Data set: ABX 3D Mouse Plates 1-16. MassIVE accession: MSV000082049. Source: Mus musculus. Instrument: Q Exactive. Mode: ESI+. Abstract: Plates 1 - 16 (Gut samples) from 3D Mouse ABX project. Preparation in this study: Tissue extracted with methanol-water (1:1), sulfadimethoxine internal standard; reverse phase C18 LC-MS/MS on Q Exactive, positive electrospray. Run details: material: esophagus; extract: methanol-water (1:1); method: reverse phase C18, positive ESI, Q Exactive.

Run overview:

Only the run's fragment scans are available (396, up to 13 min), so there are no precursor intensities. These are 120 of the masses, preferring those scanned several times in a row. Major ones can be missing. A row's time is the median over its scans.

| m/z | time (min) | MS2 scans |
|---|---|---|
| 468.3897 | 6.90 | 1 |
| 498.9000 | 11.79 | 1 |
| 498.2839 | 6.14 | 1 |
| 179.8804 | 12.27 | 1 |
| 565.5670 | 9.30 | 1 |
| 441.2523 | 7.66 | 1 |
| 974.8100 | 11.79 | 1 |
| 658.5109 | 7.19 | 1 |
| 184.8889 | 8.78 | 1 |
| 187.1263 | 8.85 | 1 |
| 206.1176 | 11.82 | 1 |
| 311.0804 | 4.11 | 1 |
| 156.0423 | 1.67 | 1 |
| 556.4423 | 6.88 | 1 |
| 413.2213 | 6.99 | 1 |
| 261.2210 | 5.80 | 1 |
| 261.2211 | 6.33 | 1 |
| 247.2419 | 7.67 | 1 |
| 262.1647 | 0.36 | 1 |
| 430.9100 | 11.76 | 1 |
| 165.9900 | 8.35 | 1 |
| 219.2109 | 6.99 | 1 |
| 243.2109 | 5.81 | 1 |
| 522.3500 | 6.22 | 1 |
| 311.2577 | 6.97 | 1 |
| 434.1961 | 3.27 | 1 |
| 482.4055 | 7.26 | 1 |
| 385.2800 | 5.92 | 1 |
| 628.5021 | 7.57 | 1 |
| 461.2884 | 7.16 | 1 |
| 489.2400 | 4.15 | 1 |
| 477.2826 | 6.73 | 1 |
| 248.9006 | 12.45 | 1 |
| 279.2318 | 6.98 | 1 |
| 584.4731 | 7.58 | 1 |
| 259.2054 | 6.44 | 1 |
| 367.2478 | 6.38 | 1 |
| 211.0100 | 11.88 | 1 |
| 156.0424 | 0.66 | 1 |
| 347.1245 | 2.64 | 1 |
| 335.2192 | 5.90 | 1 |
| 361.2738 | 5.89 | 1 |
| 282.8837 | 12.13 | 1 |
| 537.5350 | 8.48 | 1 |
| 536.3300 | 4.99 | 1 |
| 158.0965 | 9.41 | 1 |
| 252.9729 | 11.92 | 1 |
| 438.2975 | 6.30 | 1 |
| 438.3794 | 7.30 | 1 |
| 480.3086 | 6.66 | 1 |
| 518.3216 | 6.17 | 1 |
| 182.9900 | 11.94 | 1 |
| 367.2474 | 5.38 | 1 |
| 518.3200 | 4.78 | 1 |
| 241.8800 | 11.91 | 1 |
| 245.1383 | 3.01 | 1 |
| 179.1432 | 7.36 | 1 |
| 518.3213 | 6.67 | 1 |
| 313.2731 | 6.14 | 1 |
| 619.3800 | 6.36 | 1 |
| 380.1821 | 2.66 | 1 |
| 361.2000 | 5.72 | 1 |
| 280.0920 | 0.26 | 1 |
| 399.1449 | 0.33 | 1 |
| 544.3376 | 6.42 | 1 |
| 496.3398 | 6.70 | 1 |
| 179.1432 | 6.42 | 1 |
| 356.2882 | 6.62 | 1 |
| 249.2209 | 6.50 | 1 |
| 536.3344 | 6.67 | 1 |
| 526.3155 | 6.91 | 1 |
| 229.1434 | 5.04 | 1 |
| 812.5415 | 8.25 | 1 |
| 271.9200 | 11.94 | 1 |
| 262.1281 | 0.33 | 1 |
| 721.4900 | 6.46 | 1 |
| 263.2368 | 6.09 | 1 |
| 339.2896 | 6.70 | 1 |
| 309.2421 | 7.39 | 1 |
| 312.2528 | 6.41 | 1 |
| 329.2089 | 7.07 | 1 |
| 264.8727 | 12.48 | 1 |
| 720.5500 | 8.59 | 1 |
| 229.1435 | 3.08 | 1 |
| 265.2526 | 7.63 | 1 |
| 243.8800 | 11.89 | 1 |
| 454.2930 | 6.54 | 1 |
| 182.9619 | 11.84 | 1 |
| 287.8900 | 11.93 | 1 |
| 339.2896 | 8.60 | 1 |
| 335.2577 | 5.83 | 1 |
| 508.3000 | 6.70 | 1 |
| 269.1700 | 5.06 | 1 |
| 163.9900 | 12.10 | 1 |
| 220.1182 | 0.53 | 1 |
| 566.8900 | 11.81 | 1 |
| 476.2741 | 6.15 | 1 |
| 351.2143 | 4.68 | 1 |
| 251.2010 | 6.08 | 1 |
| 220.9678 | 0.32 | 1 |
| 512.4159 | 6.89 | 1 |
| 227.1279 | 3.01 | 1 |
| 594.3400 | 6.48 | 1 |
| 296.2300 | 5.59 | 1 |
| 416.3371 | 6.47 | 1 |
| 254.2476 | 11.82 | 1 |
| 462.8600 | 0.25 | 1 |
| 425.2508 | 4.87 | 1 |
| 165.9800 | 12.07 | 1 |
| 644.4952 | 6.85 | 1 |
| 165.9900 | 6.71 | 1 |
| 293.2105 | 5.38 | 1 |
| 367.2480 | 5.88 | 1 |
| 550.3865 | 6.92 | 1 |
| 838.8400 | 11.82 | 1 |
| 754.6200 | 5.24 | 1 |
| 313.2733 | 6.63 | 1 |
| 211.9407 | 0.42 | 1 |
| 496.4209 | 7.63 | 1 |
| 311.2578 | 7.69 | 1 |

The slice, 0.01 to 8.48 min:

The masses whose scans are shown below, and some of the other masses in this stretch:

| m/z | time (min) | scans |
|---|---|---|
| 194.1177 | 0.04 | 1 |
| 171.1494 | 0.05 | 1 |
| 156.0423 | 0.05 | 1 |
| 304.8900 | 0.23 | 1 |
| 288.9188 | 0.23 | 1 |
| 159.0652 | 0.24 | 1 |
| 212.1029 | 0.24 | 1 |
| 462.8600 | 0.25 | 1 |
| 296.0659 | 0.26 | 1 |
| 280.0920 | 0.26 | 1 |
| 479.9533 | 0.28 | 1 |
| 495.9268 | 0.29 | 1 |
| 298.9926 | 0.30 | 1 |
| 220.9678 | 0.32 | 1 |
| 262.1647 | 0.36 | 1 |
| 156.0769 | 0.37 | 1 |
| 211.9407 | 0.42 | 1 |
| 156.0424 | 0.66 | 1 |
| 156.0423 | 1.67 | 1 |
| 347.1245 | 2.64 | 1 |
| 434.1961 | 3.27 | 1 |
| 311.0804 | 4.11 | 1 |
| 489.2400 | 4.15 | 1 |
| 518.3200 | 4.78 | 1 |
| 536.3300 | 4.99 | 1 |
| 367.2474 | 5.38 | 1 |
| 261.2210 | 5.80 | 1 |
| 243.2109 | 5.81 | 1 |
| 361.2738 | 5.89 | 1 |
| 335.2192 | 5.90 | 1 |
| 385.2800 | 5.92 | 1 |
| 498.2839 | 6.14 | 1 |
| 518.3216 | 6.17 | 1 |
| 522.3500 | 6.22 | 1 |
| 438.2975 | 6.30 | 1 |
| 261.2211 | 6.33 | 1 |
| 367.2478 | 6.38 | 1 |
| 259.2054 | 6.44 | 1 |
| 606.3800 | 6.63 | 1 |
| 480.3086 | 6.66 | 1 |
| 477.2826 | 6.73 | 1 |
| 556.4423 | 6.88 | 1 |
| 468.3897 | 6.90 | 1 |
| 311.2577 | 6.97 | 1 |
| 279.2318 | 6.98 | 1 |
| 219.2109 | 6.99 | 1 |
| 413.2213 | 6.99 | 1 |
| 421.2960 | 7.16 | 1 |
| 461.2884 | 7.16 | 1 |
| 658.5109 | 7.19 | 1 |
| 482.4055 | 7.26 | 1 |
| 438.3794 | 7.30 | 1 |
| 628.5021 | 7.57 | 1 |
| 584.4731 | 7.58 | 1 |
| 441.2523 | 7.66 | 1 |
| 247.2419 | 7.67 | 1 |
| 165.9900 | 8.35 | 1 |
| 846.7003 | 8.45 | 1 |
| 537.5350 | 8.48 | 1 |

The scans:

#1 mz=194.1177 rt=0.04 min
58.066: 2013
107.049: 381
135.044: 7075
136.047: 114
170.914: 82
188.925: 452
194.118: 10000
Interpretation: [M]+ of C11H16NO2; best candidate, uncertain: (4-carboxyphenyl)methyl-trimethylazanium, C[N+](C)(C)Cc1ccc(C(=O)O)cc1. Confidence 0.58.
Peaks:
  194.118 precursor
  135.044 C8H7O2+
  107.049 C7H7O+
  58.066 C3H8N+
Ranked candidates for C11H16NO2 [M]+:
  (4-carboxyphenyl)methyl-trimethylazanium, C[N+](C)(C)Cc1ccc(C(=O)O)cc1 58%
  (3-carboxyphenyl)methyl-trimethylazanium, C[N+](C)(C)Cc1cccc(C(=O)O)c1 6%
  not listed 36%

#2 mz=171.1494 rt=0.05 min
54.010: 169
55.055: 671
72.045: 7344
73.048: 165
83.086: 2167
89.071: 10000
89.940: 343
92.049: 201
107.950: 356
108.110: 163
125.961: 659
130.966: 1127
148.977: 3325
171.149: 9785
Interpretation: C9H19N2O+; most likely C9H18N2O as [M+H]+. No structure assigned. Confidence 0.89.
Peaks:
  171.149 precursor
  89.071 C3H9N2O+
  83.086 C6H11+
  72.045 C3H6NO+
  55.055 C4H7+
Ranked candidates for C9H18N2O [M+H]+:
  3-Cyclohexyl-1,1-dimethylurea, CN(C)C(=O)NC1CCCCC1 28%
  not listed 72%

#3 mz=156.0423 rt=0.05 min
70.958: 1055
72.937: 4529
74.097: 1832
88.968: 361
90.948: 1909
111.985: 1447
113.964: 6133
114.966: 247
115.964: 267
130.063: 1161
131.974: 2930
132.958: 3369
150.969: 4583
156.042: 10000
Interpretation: Reads as inorganic or metal-containing ion. This scan alone may not settle the call. Confidence 0.78.

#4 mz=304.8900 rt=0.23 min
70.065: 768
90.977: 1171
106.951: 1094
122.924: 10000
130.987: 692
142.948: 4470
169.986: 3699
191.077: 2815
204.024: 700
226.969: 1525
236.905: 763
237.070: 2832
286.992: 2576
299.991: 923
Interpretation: Reads as inorganic or metal-containing ion. Confidence 0.80.

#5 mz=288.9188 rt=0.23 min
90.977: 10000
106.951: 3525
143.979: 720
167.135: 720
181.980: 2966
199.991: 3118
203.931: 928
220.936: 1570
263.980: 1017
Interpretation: Reads as inorganic or metal-containing ion. Confidence 0.80.

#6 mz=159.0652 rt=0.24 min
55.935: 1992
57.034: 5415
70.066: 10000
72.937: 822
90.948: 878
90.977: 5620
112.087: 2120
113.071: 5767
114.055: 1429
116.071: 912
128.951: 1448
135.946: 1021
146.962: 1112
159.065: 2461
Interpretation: Small ions: 114.055 C5H8NO2+, 113.071 C5H9N2O+, 57.034 C3H5O+. Formula: undetermined. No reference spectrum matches.

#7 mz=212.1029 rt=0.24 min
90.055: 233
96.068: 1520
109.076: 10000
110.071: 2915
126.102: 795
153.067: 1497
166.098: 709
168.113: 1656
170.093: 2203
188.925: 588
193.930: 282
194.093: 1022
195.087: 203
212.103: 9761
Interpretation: Likely N-Acetyl-3-methylhistidine, CC(=O)NC(Cc1cncn1C)C(=O)O (C9H13N3O3, [M+H]+). Confidence 0.70. Likely class: Carboxylic acids and derivatives.
Peaks:
  212.103 precursor
  194.093 C9H12N3O2+
  170.093 C7H12N3O2+
  168.113 C8H14N3O+
  166.098 C8H12N3O+
  153.067 C7H9N2O2+ (piece *C(Cc1cncn1C)C(=O)O)
  126.102 C6H12N3+
  110.071 C5H8N3+ histidine immonium
  109.076 C6H9N2+
Ranked candidates for C9H13N3O3 [M+H]+:
  N-Acetyl-3-methylhistidine, CC(=O)NC(Cc1cncn1C)C(=O)O 70%
  N-Acetyl-1-methyl-histidine, CC(=O)NC(Cc1cn(C)cn1)C(=O)O 7%
  not listed 23%

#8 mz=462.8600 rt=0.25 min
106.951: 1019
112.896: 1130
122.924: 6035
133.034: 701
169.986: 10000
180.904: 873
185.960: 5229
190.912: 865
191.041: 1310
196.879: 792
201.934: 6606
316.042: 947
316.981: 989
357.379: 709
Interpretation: Reads as inorganic or metal-containing ion. Confidence 0.80.

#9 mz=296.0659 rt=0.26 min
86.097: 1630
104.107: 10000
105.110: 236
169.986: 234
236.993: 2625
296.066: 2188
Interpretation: Likely Glycero-3-phosphocholine, C[N+](C)(C)CCOP(=O)([O-])OCC(O)CO (C8H20NO6P, [M+K]+). Confidence 0.87. Likely class: Glycerophospholipids.
Peaks:
  296.066 precursor
  236.993 C5H11KO6P+ (piece *CCOP(=O)([O-])OCC(O)CO)
  104.107 C5H14NO+ choline
  86.097 C5H12N+
Ranked candidates for C8H20NO6P [M+K]+:
  Glycero-3-phosphocholine, C[N+](C)(C)CCOP(=O)([O-])OCC(O)CO 87%
  not listed 13%

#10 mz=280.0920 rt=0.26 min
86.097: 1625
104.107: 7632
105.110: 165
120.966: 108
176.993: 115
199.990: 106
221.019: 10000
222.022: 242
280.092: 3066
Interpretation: Elutes with scan 9, and the two masses fit one molecule, C8H20NO6P, as [M+K]+ there and [M+Na]+ here. [M+Na]+ of C8H20NO6P: Glycero-3-phosphocholine, C[N+](C)(C)CCOP(=O)([O-])OCC(O)CO. Confidence 0.98. Likely class: Glycerophospholipids.
Peaks:
  280.092 precursor
  221.019 C5H11NaO6P+ (piece *CCOP(=O)([O-])OCC(O)CO)
  104.107 C5H14NO+ choline
  86.097 C5H12N+
Ranked candidates for C8H20NO6P [M+Na]+:
  Glycero-3-phosphocholine, C[N+](C)(C)CCOP(=O)([O-])OCC(O)CO 98%
  not listed 2%

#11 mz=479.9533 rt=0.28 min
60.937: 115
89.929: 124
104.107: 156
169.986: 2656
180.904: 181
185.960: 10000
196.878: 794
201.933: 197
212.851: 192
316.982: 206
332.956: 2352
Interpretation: Reads as inorganic or metal-containing ion. Confidence 0.80.

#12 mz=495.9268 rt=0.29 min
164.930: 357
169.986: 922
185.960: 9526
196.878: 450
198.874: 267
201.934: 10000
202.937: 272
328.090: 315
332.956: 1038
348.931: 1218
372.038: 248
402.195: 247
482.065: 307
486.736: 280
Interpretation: Reads as inorganic or metal-containing ion. Confidence 0.80.

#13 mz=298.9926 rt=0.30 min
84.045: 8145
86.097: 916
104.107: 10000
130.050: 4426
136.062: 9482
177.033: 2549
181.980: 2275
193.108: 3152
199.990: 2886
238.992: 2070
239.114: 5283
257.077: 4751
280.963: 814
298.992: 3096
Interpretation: Ion formula probably C6H13KO9P+. This ion alone may not settle the call. Much of the strong signal is not assigned to this ion.

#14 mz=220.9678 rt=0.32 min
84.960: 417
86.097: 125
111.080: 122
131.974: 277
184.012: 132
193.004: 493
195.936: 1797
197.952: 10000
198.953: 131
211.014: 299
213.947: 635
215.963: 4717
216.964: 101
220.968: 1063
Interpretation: Reads as inorganic or metal-containing ion. Confidence 0.80.

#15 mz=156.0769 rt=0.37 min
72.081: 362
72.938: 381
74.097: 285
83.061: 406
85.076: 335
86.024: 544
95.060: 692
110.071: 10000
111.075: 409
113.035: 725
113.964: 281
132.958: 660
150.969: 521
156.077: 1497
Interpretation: Likely histidine, NC(Cc1c[nH]cn1)C(=O)O (C6H9N3O2, [M+H]+). Confidence 0.88. Likely class: Carboxylic acids and derivatives.
Peaks:
  156.077 precursor
  113.035 C4H5N2O2+
  110.071 C5H8N3+ histidine immonium
  95.060 C5H7N2+
  86.024 C3H4NO2+
  83.061 C4H7N2+ (piece *Cc1c[nH]cn1)
Ranked candidates for C6H9N3O2 [M+H]+:
  histidine, NC(Cc1c[nH]cn1)C(=O)O 88%
  not listed 12%

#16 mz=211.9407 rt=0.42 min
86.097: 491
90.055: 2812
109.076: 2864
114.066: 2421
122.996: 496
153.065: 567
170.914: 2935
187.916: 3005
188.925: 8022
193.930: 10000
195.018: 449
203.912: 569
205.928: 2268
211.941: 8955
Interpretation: Reads as inorganic or metal-containing ion. Confidence 0.80.

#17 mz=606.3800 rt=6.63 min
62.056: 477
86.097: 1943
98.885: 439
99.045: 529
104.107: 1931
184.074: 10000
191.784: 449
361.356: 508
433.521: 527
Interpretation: A weak lead: PC 22:2;O, C30H56NO9P, [M+H]+. Confidence 0.55.
Peaks:
  184.074 C5H15NO4P+
  104.107 C5H14NO+
  99.045 C5H7O2+
  86.097 C5H12N+

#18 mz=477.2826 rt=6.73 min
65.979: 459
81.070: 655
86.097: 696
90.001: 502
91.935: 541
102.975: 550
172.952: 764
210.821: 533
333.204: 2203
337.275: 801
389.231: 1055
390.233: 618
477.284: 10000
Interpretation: Small ions: 86.097 C5H12N+, 81.070 C6H9+. Formula: undetermined. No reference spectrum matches.

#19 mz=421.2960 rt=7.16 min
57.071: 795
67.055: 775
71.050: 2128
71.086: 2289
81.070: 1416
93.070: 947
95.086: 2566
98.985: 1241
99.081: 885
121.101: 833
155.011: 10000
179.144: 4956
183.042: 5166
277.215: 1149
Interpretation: Small ions: 121.101 C9H13+, 99.081 C6H11O+, 95.086 C7H11+, 93.070 C7H9+, 81.070 C6H9+, 71.086 C5H11+, 71.050 C4H7O+, 67.055 C5H7+, 57.071 C4H9+. Formula: undetermined. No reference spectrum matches.

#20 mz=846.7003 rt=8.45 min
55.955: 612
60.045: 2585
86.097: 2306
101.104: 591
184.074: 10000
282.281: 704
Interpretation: Small ions: 86.097 C5H12N+, 60.045 C2H6NO+. Formula: undetermined. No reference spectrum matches.

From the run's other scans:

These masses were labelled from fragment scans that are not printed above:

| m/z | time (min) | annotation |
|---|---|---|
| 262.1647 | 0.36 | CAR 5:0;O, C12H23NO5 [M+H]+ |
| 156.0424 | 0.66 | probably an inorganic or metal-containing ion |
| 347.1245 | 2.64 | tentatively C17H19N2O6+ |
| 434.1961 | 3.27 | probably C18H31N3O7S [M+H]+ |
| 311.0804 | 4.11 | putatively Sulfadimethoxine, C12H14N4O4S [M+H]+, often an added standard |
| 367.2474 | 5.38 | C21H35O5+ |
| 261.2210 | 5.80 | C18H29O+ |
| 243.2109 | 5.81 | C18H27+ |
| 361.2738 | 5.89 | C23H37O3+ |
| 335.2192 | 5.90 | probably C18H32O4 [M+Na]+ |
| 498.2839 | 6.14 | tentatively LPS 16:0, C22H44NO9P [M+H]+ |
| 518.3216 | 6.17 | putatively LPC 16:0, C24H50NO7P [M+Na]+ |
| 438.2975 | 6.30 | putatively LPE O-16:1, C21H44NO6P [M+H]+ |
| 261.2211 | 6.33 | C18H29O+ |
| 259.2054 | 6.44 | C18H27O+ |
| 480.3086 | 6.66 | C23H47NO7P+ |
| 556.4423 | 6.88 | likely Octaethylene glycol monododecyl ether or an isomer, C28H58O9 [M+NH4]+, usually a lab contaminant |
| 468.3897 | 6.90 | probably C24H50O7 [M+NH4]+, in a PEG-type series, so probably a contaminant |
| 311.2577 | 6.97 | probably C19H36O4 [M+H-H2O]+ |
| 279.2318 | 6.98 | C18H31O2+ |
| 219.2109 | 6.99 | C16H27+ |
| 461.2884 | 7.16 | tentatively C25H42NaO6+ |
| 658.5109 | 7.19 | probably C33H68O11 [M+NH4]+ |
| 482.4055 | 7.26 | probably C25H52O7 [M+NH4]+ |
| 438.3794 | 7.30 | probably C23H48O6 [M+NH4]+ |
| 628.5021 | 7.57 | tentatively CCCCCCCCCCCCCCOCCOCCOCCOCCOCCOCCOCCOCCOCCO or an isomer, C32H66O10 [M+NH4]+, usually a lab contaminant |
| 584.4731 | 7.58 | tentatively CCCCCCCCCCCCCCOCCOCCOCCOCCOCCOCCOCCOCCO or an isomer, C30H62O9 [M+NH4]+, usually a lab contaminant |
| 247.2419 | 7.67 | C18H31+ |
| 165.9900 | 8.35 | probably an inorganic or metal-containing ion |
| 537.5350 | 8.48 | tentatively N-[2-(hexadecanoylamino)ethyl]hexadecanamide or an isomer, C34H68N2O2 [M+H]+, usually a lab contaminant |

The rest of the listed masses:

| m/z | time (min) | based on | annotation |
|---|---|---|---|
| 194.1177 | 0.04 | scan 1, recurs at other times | tentatively (4-carboxyphenyl)methyl-trimethylazanium, C11H16NO2 [M]+, usually a lab contaminant (perhaps background, or a peak's tail) |
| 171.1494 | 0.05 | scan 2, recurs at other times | probably C9H18N2O [M+H]+ (perhaps background, or a peak's tail) |
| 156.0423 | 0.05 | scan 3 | probably an inorganic or metal-containing ion |
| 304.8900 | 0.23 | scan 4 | probably an inorganic or metal-containing ion |
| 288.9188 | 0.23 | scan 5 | probably an inorganic or metal-containing ion |
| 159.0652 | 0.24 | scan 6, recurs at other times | not assigned (perhaps background, or a peak's tail) |
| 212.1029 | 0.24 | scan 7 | likely N-Acetyl-3-methylhistidine, C9H13N3O3 [M+H]+ |
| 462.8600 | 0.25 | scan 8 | probably an inorganic or metal-containing ion |
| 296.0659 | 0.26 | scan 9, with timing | probably [M+K]+ of the molecule that gives 280.0920 (Glycero-3-phosphocholine) |
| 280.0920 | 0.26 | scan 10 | Glycero-3-phosphocholine, C8H20NO6P [M+Na]+ |
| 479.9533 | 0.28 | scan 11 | probably an inorganic or metal-containing ion |
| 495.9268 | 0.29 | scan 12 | probably an inorganic or metal-containing ion |
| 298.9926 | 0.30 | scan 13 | tentatively C6H13KO9P+ (the spectrum may be mixed) |
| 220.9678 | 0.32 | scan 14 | probably an inorganic or metal-containing ion |
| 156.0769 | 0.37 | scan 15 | likely histidine, C6H9N3O2 [M+H]+ |
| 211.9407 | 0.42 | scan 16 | probably an inorganic or metal-containing ion |
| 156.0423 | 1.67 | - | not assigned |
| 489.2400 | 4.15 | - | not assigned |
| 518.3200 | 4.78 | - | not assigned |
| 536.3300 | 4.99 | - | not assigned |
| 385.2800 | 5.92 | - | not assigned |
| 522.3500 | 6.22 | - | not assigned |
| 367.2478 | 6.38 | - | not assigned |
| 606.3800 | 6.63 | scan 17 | tentatively PC 22:2;O, C30H56NO9P [M+H]+ |
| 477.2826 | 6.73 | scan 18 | not assigned |
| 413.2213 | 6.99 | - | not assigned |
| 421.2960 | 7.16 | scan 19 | not assigned |
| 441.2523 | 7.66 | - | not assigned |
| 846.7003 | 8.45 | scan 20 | not assigned |

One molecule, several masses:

- At 0.26 min, 2 masses probably come from one molecule, Glycero-3-phosphocholine (C8H20NO6P): 280.0920 [M+Na]+ and 296.0659 [M+K]+.